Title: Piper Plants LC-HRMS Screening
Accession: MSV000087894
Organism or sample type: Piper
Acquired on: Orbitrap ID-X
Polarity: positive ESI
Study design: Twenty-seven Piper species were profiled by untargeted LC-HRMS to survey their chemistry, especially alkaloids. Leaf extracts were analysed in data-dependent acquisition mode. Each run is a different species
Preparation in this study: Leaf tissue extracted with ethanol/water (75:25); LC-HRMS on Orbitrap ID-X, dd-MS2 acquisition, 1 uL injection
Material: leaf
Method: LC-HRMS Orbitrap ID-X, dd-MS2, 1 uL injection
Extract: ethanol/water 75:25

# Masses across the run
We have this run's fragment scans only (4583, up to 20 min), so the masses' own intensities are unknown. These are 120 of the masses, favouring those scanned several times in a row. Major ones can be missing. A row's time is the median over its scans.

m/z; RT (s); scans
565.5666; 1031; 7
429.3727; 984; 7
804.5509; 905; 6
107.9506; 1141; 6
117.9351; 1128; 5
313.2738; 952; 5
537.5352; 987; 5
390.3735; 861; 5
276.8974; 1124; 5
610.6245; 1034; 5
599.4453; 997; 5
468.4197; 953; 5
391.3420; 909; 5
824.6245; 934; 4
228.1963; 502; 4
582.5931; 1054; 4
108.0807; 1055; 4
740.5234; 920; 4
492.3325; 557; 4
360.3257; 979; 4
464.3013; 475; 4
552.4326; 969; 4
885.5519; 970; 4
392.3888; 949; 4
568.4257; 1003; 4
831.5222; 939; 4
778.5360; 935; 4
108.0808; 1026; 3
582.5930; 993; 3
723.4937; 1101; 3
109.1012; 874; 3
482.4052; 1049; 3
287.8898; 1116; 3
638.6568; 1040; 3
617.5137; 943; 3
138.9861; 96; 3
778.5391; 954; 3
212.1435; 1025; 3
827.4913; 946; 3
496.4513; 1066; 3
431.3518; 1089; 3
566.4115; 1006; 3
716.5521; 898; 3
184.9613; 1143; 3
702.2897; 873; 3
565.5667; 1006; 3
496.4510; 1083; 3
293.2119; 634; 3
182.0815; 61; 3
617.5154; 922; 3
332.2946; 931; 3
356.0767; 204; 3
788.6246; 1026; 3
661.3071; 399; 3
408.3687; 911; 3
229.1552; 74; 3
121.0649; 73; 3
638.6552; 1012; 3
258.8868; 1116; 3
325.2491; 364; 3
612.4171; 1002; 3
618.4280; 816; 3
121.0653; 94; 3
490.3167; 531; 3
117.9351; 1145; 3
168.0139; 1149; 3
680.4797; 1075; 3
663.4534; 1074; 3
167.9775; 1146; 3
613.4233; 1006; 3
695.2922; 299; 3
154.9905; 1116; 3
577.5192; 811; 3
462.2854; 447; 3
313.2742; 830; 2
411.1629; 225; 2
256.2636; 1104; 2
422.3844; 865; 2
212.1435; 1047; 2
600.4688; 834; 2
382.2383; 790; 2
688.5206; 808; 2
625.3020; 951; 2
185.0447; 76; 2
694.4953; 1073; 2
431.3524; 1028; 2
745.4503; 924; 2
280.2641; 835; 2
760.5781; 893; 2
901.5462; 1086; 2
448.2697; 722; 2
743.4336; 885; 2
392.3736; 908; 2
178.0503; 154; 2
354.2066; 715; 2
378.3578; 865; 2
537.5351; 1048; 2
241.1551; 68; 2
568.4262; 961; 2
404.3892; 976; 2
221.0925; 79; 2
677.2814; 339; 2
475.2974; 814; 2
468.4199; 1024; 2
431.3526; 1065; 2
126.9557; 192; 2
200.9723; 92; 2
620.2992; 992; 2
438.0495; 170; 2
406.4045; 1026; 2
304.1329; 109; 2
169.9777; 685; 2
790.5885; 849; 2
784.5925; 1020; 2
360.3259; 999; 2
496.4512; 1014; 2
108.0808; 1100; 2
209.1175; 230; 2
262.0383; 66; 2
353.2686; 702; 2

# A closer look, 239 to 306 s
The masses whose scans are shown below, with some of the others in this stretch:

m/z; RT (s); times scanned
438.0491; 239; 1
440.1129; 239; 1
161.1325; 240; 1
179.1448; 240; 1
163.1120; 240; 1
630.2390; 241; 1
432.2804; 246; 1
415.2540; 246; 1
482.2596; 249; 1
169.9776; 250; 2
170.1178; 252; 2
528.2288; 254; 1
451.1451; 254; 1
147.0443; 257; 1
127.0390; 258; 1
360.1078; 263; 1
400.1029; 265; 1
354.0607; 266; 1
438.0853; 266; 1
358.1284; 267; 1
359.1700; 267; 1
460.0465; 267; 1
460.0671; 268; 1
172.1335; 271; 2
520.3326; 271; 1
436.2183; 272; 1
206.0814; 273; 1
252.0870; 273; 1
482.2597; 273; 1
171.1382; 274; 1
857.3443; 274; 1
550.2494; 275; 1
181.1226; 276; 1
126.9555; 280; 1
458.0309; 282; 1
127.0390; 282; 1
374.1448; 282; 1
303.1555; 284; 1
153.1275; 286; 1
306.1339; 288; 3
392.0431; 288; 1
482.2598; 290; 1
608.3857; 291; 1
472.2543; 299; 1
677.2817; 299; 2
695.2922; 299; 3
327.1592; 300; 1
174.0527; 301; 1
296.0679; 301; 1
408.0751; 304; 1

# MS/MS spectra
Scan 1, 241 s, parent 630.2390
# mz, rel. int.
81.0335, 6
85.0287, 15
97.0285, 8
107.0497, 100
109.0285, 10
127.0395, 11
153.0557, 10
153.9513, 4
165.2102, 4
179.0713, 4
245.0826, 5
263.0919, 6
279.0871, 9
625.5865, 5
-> Ion C28H40NO15+, likely [M+NH4]+ of C28H36O15; structure open. Estimated probability 0.98.
Peaks:
- m/z 81.0335 C5H5O+
- m/z 85.0287 C4H5O2+
- m/z 97.0285 C5H5O2+
- m/z 107.0497 C7H7O+
- m/z 109.0285 C6H5O2+
- m/z 127.0395 C6H7O3+
- m/z 263.0919 C14H15O5+
- m/z 279.0871 C14H15O6+

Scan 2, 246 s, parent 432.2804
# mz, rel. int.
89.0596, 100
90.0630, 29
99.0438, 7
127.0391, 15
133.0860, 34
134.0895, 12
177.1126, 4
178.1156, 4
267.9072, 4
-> Likely Nonaethylene glycol, OCCOCCOCCOCCOCCOCCOCCOCCOCCO (C18H38O10, [M+NH4]+). Estimated probability 0.85.
Peaks:
- m/z 89.0596 C4H9O2+
- m/z 99.0438 C5H7O2+
- m/z 127.0391 C6H7O3+
- m/z 133.0860 C6H13O3+
- m/z 177.1126 C8H17O4+
Chance of each structure for C18H38O10 [M+NH4]+:
- Nonaethylene glycol, OCCOCCOCCOCCOCCOCCOCCOCCOCCO (0.85)
- other (0.15)

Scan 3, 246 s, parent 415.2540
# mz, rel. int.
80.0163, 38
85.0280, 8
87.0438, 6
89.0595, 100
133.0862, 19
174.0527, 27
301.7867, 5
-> Appears at about the same time as scan 2, and the two masses fit one molecule, C18H38O10, as [M+NH4]+ there and [M+H]+ here. [M+H]+ of C18H38O10; best candidate, uncertain: Nonaethylene glycol, OCCOCCOCCOCCOCCOCCOCCOCCOCCO. Estimated probability 0.60. Likely class: Organooxygen compounds.
Peaks:
- m/z 85.0280 C4H5O2+
- m/z 87.0438 C4H7O2+
- m/z 89.0595 C4H9O2+
- m/z 133.0862 C6H13O3+
Chance of each structure for C18H38O10 [M+H]+:
- Nonaethylene glycol, OCCOCCOCCOCCOCCOCCOCCOCCOCCO (0.60)
- other (0.40)

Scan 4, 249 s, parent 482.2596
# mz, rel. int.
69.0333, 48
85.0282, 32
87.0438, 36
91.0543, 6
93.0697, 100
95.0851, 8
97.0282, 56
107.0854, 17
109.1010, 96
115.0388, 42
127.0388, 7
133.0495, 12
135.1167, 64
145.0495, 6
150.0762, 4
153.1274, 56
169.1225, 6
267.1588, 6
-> Ion C21H40NO11+, likely [M+NH4]+ of C21H36O11; structure open. Estimated probability 0.94.
Peaks:
- m/z 69.0333 C4H5O+
- m/z 85.0282 C4H5O2+
- m/z 87.0438 C4H7O2+
- m/z 91.0543 C7H7+
- m/z 93.0697 C7H9+
- m/z 95.0851 C7H11+
- m/z 97.0282 C5H5O2+
- m/z 107.0854 C8H11+
- m/z 109.1010 C8H13+
- m/z 115.0388 C5H7O3+
- m/z 127.0388 C6H7O3+
- m/z 133.0495 C5H9O4+
- m/z 135.1167 C10H15+
- m/z 145.0495 C6H9O4+
- m/z 150.0762 C5H12NO4+
- m/z 153.1274 C10H17O+
- m/z 169.1225 C10H17O2+

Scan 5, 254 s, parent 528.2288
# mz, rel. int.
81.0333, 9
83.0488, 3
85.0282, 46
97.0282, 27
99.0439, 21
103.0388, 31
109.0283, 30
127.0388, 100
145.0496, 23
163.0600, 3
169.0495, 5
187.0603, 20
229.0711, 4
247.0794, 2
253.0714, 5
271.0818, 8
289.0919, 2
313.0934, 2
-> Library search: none. No confident formula. Fragments with one fitting formula: 169.0495 C8H9O4+, 145.0496 C6H9O4+, 127.0388 C6H7O3+, 109.0283 C6H5O2+, 103.0388 C4H7O3+, 99.0439 C5H7O2+, 97.0282 C5H5O2+, 85.0282 C4H5O2+, 81.0333 C5H5O+.

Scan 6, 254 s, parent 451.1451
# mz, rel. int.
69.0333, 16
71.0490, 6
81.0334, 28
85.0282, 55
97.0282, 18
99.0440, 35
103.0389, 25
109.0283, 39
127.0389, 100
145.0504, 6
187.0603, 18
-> The ion is C18H27O13+. Estimated probability 1.00.
Peaks:
- m/z 69.0333 C4H5O+
- m/z 71.0490 C4H7O+
- m/z 81.0334 C5H5O+
- m/z 85.0282 C4H5O2+
- m/z 97.0282 C5H5O2+
- m/z 99.0440 C5H7O2+
- m/z 103.0389 C4H7O3+
- m/z 109.0283 C6H5O2+
- m/z 127.0389 C6H7O3+
- m/z 145.0504 C6H9O4+
- m/z 187.0603 C8H11O5+

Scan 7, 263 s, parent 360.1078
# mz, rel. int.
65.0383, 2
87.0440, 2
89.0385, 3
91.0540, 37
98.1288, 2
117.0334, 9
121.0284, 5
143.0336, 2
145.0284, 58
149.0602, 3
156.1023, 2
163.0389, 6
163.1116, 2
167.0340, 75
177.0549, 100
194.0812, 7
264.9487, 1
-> Ion formula probably C18H18NO7+. Estimated probability 0.79.
Peaks:
- m/z 91.0540 C7H7+
- m/z 117.0334 C8H5O+
- m/z 121.0284 C7H5O2+
- m/z 145.0284 C9H5O2+
- m/z 163.0389 C9H7O3+ (loss of C9H11NO4)
- m/z 167.0340 C8H7O4+ (loss of C10H11NO3)
- m/z 177.0549 C10H9O3+ (loss of C8H9NO4)
- m/z 194.0812 C10H12NO3+ (loss of C8H6O4)

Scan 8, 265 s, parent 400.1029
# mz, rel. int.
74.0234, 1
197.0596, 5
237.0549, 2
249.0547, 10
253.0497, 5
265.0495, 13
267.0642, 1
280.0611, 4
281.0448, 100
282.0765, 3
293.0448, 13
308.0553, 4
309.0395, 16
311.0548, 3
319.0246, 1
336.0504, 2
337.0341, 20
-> Ion formula probably C20H18NO8+. Estimated probability 0.83.
Peaks:
- m/z 197.0596 C13H9O2+
- m/z 249.0547 C16H9O3+ (loss of C4H9NO5)
- m/z 253.0497 C15H9O4+ (loss of C5H9NO4)
- m/z 265.0495 C16H9O4+ (loss of C4H9NO4)
- m/z 281.0448 C16H9O5+ (loss of C4H9NO3)
- m/z 293.0448 C17H9O5+ (loss of C3H9NO3)
- m/z 308.0553 C17H10NO5+ (loss of C3H8O3)
- m/z 309.0395 C17H9O6+ (loss of C3H9NO2)

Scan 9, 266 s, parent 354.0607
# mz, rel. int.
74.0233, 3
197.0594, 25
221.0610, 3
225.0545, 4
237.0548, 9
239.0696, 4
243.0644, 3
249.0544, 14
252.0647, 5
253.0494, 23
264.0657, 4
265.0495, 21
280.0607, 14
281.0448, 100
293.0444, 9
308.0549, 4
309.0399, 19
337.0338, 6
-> The ion is C18H12NO7+. Estimated probability 0.97.
Peaks:
- m/z 197.0594 C13H9O2+ (loss of C5H3NO5)
- m/z 237.0548 C15H9O3+ (loss of C3H3NO4)
- m/z 239.0696 C15H11O3+ (loss of C3HNO4)
- m/z 249.0544 C16H9O3+ (loss of C2H3NO4)
- m/z 252.0647 C15H10NO3+ (loss of C3H2O4)
- m/z 253.0494 C15H9O4+ (loss of C3H3NO3)
- m/z 264.0657 C16H10NO3+ (loss of C2H2O4)
- m/z 265.0495 C16H9O4+ (loss of C2H3NO3)
- m/z 280.0607 C16H10NO4+ (loss of C2H2O3)
- m/z 281.0448 C16H9O5+ (loss of C2H3NO2)
- m/z 293.0444 C17H9O5+ (loss of CH3NO2)
- m/z 308.0549 C17H10NO5+ (loss of CH2O2)
- m/z 309.0399 C17H9O6+ (loss of CH3NO)

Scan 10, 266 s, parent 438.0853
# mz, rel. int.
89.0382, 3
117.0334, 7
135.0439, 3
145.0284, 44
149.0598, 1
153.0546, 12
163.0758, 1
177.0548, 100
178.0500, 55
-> The ion is C19H20NO9S+. This scan alone may not settle the call. Estimated probability 0.94.
Peaks:
- m/z 117.0334 C8H5O+
- m/z 145.0284 C9H5O2+
- m/z 153.0546 C8H9O3+
- m/z 177.0548 C10H9O3+
- m/z 178.0500 C9H8NO3+

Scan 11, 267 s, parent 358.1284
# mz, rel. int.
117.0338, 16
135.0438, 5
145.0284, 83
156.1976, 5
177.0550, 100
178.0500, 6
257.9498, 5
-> Ion formula probably C19H20NO6+. Estimated probability 0.83.
Peaks:
- m/z 117.0338 C8H5O+
- m/z 135.0438 C8H7O2+
- m/z 145.0284 C9H5O2+
- m/z 177.0550 C10H9O3+ (loss of C9H11NO3)
- m/z 178.0500 C9H8NO3+ (loss of C10H12O3)

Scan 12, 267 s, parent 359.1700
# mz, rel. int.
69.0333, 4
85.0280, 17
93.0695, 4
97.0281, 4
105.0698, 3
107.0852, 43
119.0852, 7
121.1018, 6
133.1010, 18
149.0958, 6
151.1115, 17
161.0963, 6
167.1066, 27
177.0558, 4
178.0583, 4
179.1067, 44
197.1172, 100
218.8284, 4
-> Ion C17H27O8+, likely [M+H]+ of C17H26O8; structure open. Estimated probability 0.98.
Peaks:
- m/z 69.0333 C4H5O+
- m/z 85.0280 C4H5O2+
- m/z 93.0695 C7H9+
- m/z 107.0852 C8H11+
- m/z 119.0852 C9H11+
- m/z 121.1018 C9H13+
- m/z 133.1010 C10H13+
- m/z 149.0958 C10H13O+
- m/z 151.1115 C10H15O+
- m/z 161.0963 C11H13O+ (loss of C6H14O7)
- m/z 167.1066 C10H15O2+ (loss of C7H12O6)
- m/z 179.1067 C11H15O2+ (loss of C6H12O6)
- m/z 197.1172 C11H17O3+ (loss of C6H10O5)

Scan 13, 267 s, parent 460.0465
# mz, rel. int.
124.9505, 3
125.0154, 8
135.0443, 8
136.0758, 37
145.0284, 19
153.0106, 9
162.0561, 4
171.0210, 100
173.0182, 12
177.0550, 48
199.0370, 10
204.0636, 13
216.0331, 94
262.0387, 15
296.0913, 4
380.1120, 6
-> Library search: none. Candidate ion formulas, none certain: C18H19ClNO9S+ 0.08. Fragments with one fitting formula: 136.0758 C8H10NO+. Often a marker: 136.0758 (tyrosine immonium); isomers are possible.

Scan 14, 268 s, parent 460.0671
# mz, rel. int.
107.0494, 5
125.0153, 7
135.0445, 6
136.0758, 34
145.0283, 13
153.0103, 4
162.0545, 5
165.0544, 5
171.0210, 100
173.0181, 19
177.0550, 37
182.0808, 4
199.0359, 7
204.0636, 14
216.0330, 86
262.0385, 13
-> Ion C19H19NNaO9S+, likely [M+Na]+ of C19H19NO9S; structure open. This ion alone may not settle the call. Estimated probability 0.75.
Peaks:
- m/z 107.0494 C7H7O+
- m/z 135.0445 C8H7O2+
- m/z 136.0758 C8H10NO+
- m/z 162.0545 C9H8NO2+
- m/z 165.0544 C9H9O3+
- m/z 177.0550 C10H9O3+
- m/z 182.0808 C9H12NO3+
- m/z 199.0359 C10H8NaO3+
- m/z 204.0636 C9H11NNaO3+
- m/z 216.0330 C8H10NO4S+

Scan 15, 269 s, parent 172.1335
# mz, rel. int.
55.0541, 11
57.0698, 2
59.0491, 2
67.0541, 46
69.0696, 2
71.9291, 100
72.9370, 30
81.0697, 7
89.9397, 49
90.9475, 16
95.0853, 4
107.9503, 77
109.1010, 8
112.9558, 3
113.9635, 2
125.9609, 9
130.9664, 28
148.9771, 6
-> Ion formula probably C9H18NO2+. This ion alone may not settle the call. Much of the strong signal is not assigned to this ion.

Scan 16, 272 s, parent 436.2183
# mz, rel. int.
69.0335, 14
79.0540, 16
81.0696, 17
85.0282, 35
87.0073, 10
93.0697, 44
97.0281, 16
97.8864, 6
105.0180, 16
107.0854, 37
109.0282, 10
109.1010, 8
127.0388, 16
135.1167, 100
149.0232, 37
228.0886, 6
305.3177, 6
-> Ion C19H34NO10+, likely [M+NH4]+ of C19H30O10; structure open. Estimated probability 0.94.
Peaks:
- m/z 69.0335 C4H5O+
- m/z 79.0540 C6H7+
- m/z 81.0696 C6H9+
- m/z 85.0282 C4H5O2+
- m/z 87.0073 C3H3O3+
- m/z 93.0697 C7H9+
- m/z 97.0281 C5H5O2+
- m/z 105.0180 C3H5O4+
- m/z 107.0854 C8H11+
- m/z 109.0282 C6H5O2+
- m/z 109.1010 C8H13+
- m/z 127.0388 C6H7O3+
- m/z 135.1167 C10H15+
- m/z 149.0232 C8H5O3+
Chance of each structure for C19H30O10 [M+NH4]+:
- CC(C)C1=CC(OC2OC(COC(=O)CC(=O)O)C(O)C(O)C2O)C(C)(O)CC1 (0.10)
- CC(C)C1=C(OC2OC(COC(=O)CC(=O)O)C(O)C(O)C2O)CC(C)(O)CC1 (0.04)
- other (0.86)

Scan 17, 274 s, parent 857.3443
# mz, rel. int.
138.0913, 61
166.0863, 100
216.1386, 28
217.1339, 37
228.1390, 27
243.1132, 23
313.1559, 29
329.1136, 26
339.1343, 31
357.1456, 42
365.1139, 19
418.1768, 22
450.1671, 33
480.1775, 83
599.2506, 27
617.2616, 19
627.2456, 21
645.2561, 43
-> Ion formula probably C41H53N4O16+. This ion alone may not settle the call. Estimated probability 0.65.
Peaks:
- m/z 138.0913 C8H12NO+
- m/z 166.0863 C9H12NO2+
- m/z 216.1386 C14H18NO+
- m/z 217.1339 C13H17N2O+
- m/z 228.1390 C15H18NO+
- m/z 243.1132 C14H15N2O2+
- m/z 313.1559 C21H19N3+•
- m/z 329.1136 C17H17N2O5+
- m/z 339.1343 C19H19N2O4+
- m/z 357.1456 C19H21N2O5+
- m/z 418.1768 C24H24N3O4+

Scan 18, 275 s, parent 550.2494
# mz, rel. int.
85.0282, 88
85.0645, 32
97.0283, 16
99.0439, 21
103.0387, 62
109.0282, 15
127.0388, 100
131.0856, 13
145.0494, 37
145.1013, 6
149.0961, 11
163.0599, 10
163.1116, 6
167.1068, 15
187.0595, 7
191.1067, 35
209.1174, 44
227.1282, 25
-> Ion C24H40NO13+, likely [M+NH4]+ of C24H36O13; structure open. Estimated probability 0.99.
Peaks:
- m/z 85.0282 C4H5O2+
- m/z 85.0645 C5H9O+
- m/z 97.0283 C5H5O2+
- m/z 99.0439 C5H7O2+
- m/z 103.0387 C4H7O3+
- m/z 109.0282 C6H5O2+
- m/z 127.0388 C6H7O3+
- m/z 131.0856 C10H11+
- m/z 145.0494 C6H9O4+
- m/z 145.1013 C11H13+
- m/z 149.0961 C10H13O+
- m/z 163.0599 C6H11O5+
- m/z 163.1116 C11H15O+
- m/z 167.1068 C10H15O2+
- m/z 187.0595 C8H11O5+
- m/z 191.1067 C12H15O2+
- m/z 209.1174 C12H17O3+
- m/z 227.1282 C12H19O4+

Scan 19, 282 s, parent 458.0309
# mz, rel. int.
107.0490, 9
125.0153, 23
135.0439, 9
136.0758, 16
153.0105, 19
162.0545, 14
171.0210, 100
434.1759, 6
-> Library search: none. Candidate ion formulas, none certain: C21H14Cl2N3O5+ 0.22. Fragments with one fitting formula: 136.0758 C8H10NO+, 107.0490 C7H7O+. Often a marker: 136.0758 (tyrosine immonium); isomers are possible.

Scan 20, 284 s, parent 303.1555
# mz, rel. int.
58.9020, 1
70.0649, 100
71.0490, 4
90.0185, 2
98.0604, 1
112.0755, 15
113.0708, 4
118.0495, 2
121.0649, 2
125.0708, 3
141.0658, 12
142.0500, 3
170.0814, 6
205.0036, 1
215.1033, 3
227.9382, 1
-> Ion formula probably C13H23N2O6+. Estimated probability 0.65.
Peaks:
- m/z 70.0649 C4H8N+
- m/z 112.0755 C6H10NO+ (loss of C7H13NO5)
- m/z 113.0708 C5H9N2O+ (loss of C8H14O5)
- m/z 141.0658 C6H9N2O2+ (loss of C7H14O4)
- m/z 170.0814 C8H12NO3+ (loss of C5H11NO3)

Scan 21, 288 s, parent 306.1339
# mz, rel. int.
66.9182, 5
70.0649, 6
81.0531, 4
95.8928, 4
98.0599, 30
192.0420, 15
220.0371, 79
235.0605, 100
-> Tentatively COc1c(C=CC(=O)N2CCCC2)cc2c(c1OC)OCO2 or a related isomer (C16H19NO5, [M+H]+). Estimated probability 0.51.
Peaks:
- m/z 70.0649 C4H8N+
- m/z 98.0599 C5H8NO+
- m/z 192.0420 C10H8O4+•
- m/z 220.0371 C11H8O5+•
- m/z 235.0605 C12H11O5+ (loss of C4H9N)
Chance of each structure for C16H19NO5 [M+H]+:
- COc1c(C=CC(=O)N2CCCC2)cc2c(c1OC)OCO2 (0.23)
- COc1cc(C=CC(=O)N2CCCC2)c(OC)c2c1OCO2 (0.23)
- other (0.54)

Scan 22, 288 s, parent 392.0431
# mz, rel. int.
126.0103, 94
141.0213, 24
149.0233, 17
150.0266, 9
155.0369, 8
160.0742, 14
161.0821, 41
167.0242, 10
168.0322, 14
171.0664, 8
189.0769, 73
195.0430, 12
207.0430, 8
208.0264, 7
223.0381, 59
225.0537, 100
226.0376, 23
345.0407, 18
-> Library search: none. Candidate ion formulas, none certain: C11H15N5O7PS+ 0.42. Fragments with one fitting formula: 171.0664 C9H7N4+, 161.0821 C8H9N4+.

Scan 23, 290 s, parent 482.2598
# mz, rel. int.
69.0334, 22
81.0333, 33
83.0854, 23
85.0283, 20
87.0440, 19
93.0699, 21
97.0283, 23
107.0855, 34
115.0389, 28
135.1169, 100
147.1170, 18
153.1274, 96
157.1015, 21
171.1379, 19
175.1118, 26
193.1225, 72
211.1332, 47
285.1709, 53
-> The ion is C21H40NO11+. Estimated probability 0.95.
Peaks:
- m/z 69.0334 C4H5O+
- m/z 81.0333 C5H5O+
- m/z 83.0854 C6H11+
- m/z 85.0283 C4H5O2+
- m/z 87.0440 C4H7O2+
- m/z 93.0699 C7H9+
- m/z 97.0283 C5H5O2+
- m/z 107.0855 C8H11+
- m/z 115.0389 C5H7O3+
- m/z 135.1169 C10H15+
- m/z 147.1170 C11H15+
- m/z 153.1274 C10H17O+
- m/z 157.1015 C12H13+
- m/z 171.1379 C10H19O2+
- m/z 175.1118 C12H15O+
- m/z 193.1225 C12H17O2+
- m/z 211.1332 C12H19O3+
- m/z 285.1709 C18H23NO2+•

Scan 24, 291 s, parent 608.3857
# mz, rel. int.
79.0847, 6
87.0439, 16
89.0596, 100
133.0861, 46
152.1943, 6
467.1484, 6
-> C26H54O14, seen as [M+NH4]+; assigned to HO-PEG13-OH, OCCOCCOCCOCCOCCOCCOCCOCCOCCOCCOCCOCCOCCO. Estimated probability 0.95. Likely class: Organooxygen compounds.
Peaks:
- m/z 87.0439 C4H7O2+
- m/z 89.0596 C4H9O2+
- m/z 133.0861 C6H13O3+
Chance of each structure for C26H54O14 [M+NH4]+:
- HO-PEG13-OH, OCCOCCOCCOCCOCCOCCOCCOCCOCCOCCOCCOCCOCCO (0.95)
- other (0.05)

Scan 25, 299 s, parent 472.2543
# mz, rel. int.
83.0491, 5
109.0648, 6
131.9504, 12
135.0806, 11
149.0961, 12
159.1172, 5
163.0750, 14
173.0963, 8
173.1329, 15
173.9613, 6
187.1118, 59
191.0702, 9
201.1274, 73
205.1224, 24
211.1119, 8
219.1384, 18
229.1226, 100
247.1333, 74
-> Ion C23H38NO9+, likely [M+NH4]+ of C23H34O9; structure open. Estimated probability 0.90.
Peaks:
- m/z 83.0491 C5H7O+
- m/z 109.0648 C7H9O+
- m/z 135.0806 C9H11O+
- m/z 149.0961 C10H13O+
- m/z 159.1172 C12H15+
- m/z 163.0750 C10H11O2+
- m/z 173.0963 C12H13O+
- m/z 173.1329 C13H17+
- m/z 187.1118 C13H15O+
- m/z 191.0702 C11H11O3+
- m/z 201.1274 C14H17O+
- m/z 205.1224 C13H17O2+
- m/z 211.1119 C15H15O+
- m/z 219.1384 C14H19O2+
- m/z 229.1226 C15H17O2+
- m/z 247.1333 C15H19O3+

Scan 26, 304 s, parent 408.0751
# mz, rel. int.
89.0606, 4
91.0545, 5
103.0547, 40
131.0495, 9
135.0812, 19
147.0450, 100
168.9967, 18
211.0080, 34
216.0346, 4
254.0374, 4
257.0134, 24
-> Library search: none. No confident formula. Fragments with one fitting formula: 103.0547 C8H7+, 91.0545 C7H7+.

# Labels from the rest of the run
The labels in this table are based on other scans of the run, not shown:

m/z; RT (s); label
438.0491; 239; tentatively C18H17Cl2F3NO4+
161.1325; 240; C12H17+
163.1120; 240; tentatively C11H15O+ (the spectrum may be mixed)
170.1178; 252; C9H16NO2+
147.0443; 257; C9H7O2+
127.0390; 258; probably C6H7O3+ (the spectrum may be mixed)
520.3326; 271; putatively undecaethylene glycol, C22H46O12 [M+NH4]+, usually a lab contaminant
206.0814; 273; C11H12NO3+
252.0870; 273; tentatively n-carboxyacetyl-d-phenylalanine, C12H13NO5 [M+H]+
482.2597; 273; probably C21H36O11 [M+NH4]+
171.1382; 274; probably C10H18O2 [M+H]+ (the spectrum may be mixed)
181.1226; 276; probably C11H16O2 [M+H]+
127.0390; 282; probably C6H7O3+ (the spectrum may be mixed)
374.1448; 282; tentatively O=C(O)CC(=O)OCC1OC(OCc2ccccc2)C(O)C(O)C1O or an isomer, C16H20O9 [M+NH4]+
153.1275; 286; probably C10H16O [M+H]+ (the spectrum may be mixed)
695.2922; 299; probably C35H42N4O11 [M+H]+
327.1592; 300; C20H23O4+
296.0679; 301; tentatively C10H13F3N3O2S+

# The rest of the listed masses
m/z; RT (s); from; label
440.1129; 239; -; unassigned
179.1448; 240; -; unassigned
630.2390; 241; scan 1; probably C28H36O15 [M+NH4]+
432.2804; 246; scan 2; likely Nonaethylene glycol, C18H38O10 [M+NH4]+, usually a lab contaminant
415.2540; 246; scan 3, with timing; probably [M+H]+ of the molecule that gives 432.2804 (likely Nonaethylene glycol), usually a lab contaminant
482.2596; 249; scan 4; probably C21H36O11 [M+NH4]+
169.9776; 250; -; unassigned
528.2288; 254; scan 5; unassigned
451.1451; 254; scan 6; C18H27O13+
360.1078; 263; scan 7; tentatively C18H18NO7+
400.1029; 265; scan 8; tentatively C20H18NO8+
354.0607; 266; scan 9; C18H12NO7+
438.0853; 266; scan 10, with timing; probably [M+H]+ of the molecule that gives 460.0671 (C19H19NO9S)
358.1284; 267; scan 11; tentatively C19H20NO6+
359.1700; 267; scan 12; probably C17H26O8 [M+H]+
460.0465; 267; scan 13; unassigned
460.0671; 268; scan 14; probably C19H19NO9S [M+Na]+
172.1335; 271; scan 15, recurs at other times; tentatively C9H18NO2+ (the spectrum may be mixed) (perhaps background, or a peak's tail)
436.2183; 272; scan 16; probably C19H30O10 [M+NH4]+
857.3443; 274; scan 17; tentatively C41H53N4O16+
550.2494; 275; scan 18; probably C24H36O13 [M+NH4]+
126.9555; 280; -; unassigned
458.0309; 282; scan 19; unassigned
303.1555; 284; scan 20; tentatively C13H23N2O6+
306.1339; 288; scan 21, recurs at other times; tentatively COc1c(C=CC(=O)N2CCCC2)cc2c(c1OC)OCO2 or an isomer, C16H19NO5 [M+H]+ (perhaps background, or a peak's tail)
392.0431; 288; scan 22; unassigned
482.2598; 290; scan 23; C21H40NO11+
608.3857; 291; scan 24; HO-PEG13-OH, C26H54O14 [M+NH4]+, usually a lab contaminant
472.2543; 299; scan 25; probably C23H34O9 [M+NH4]+
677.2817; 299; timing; probably [M+H-H2O]+ of the molecule that gives 695.2922 (C35H42N4O11)
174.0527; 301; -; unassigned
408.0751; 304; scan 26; unassigned

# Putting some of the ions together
- At 246 s, 2 masses probably come from one molecule, likely Nonaethylene glycol (C18H38O10), usually a lab contaminant: 432.2804 [M+NH4]+ and 415.2540 [M+H]+.
- At 268 s, 2 masses probably come from one molecule, C19H19NO9S: 460.0671 [M+Na]+ and 438.0853 [M+H]+.
- At 299 s, 2 masses probably come from one molecule, C35H42N4O11: 695.2922 [M+H]+ and 677.2817 [M+H-H2O]+.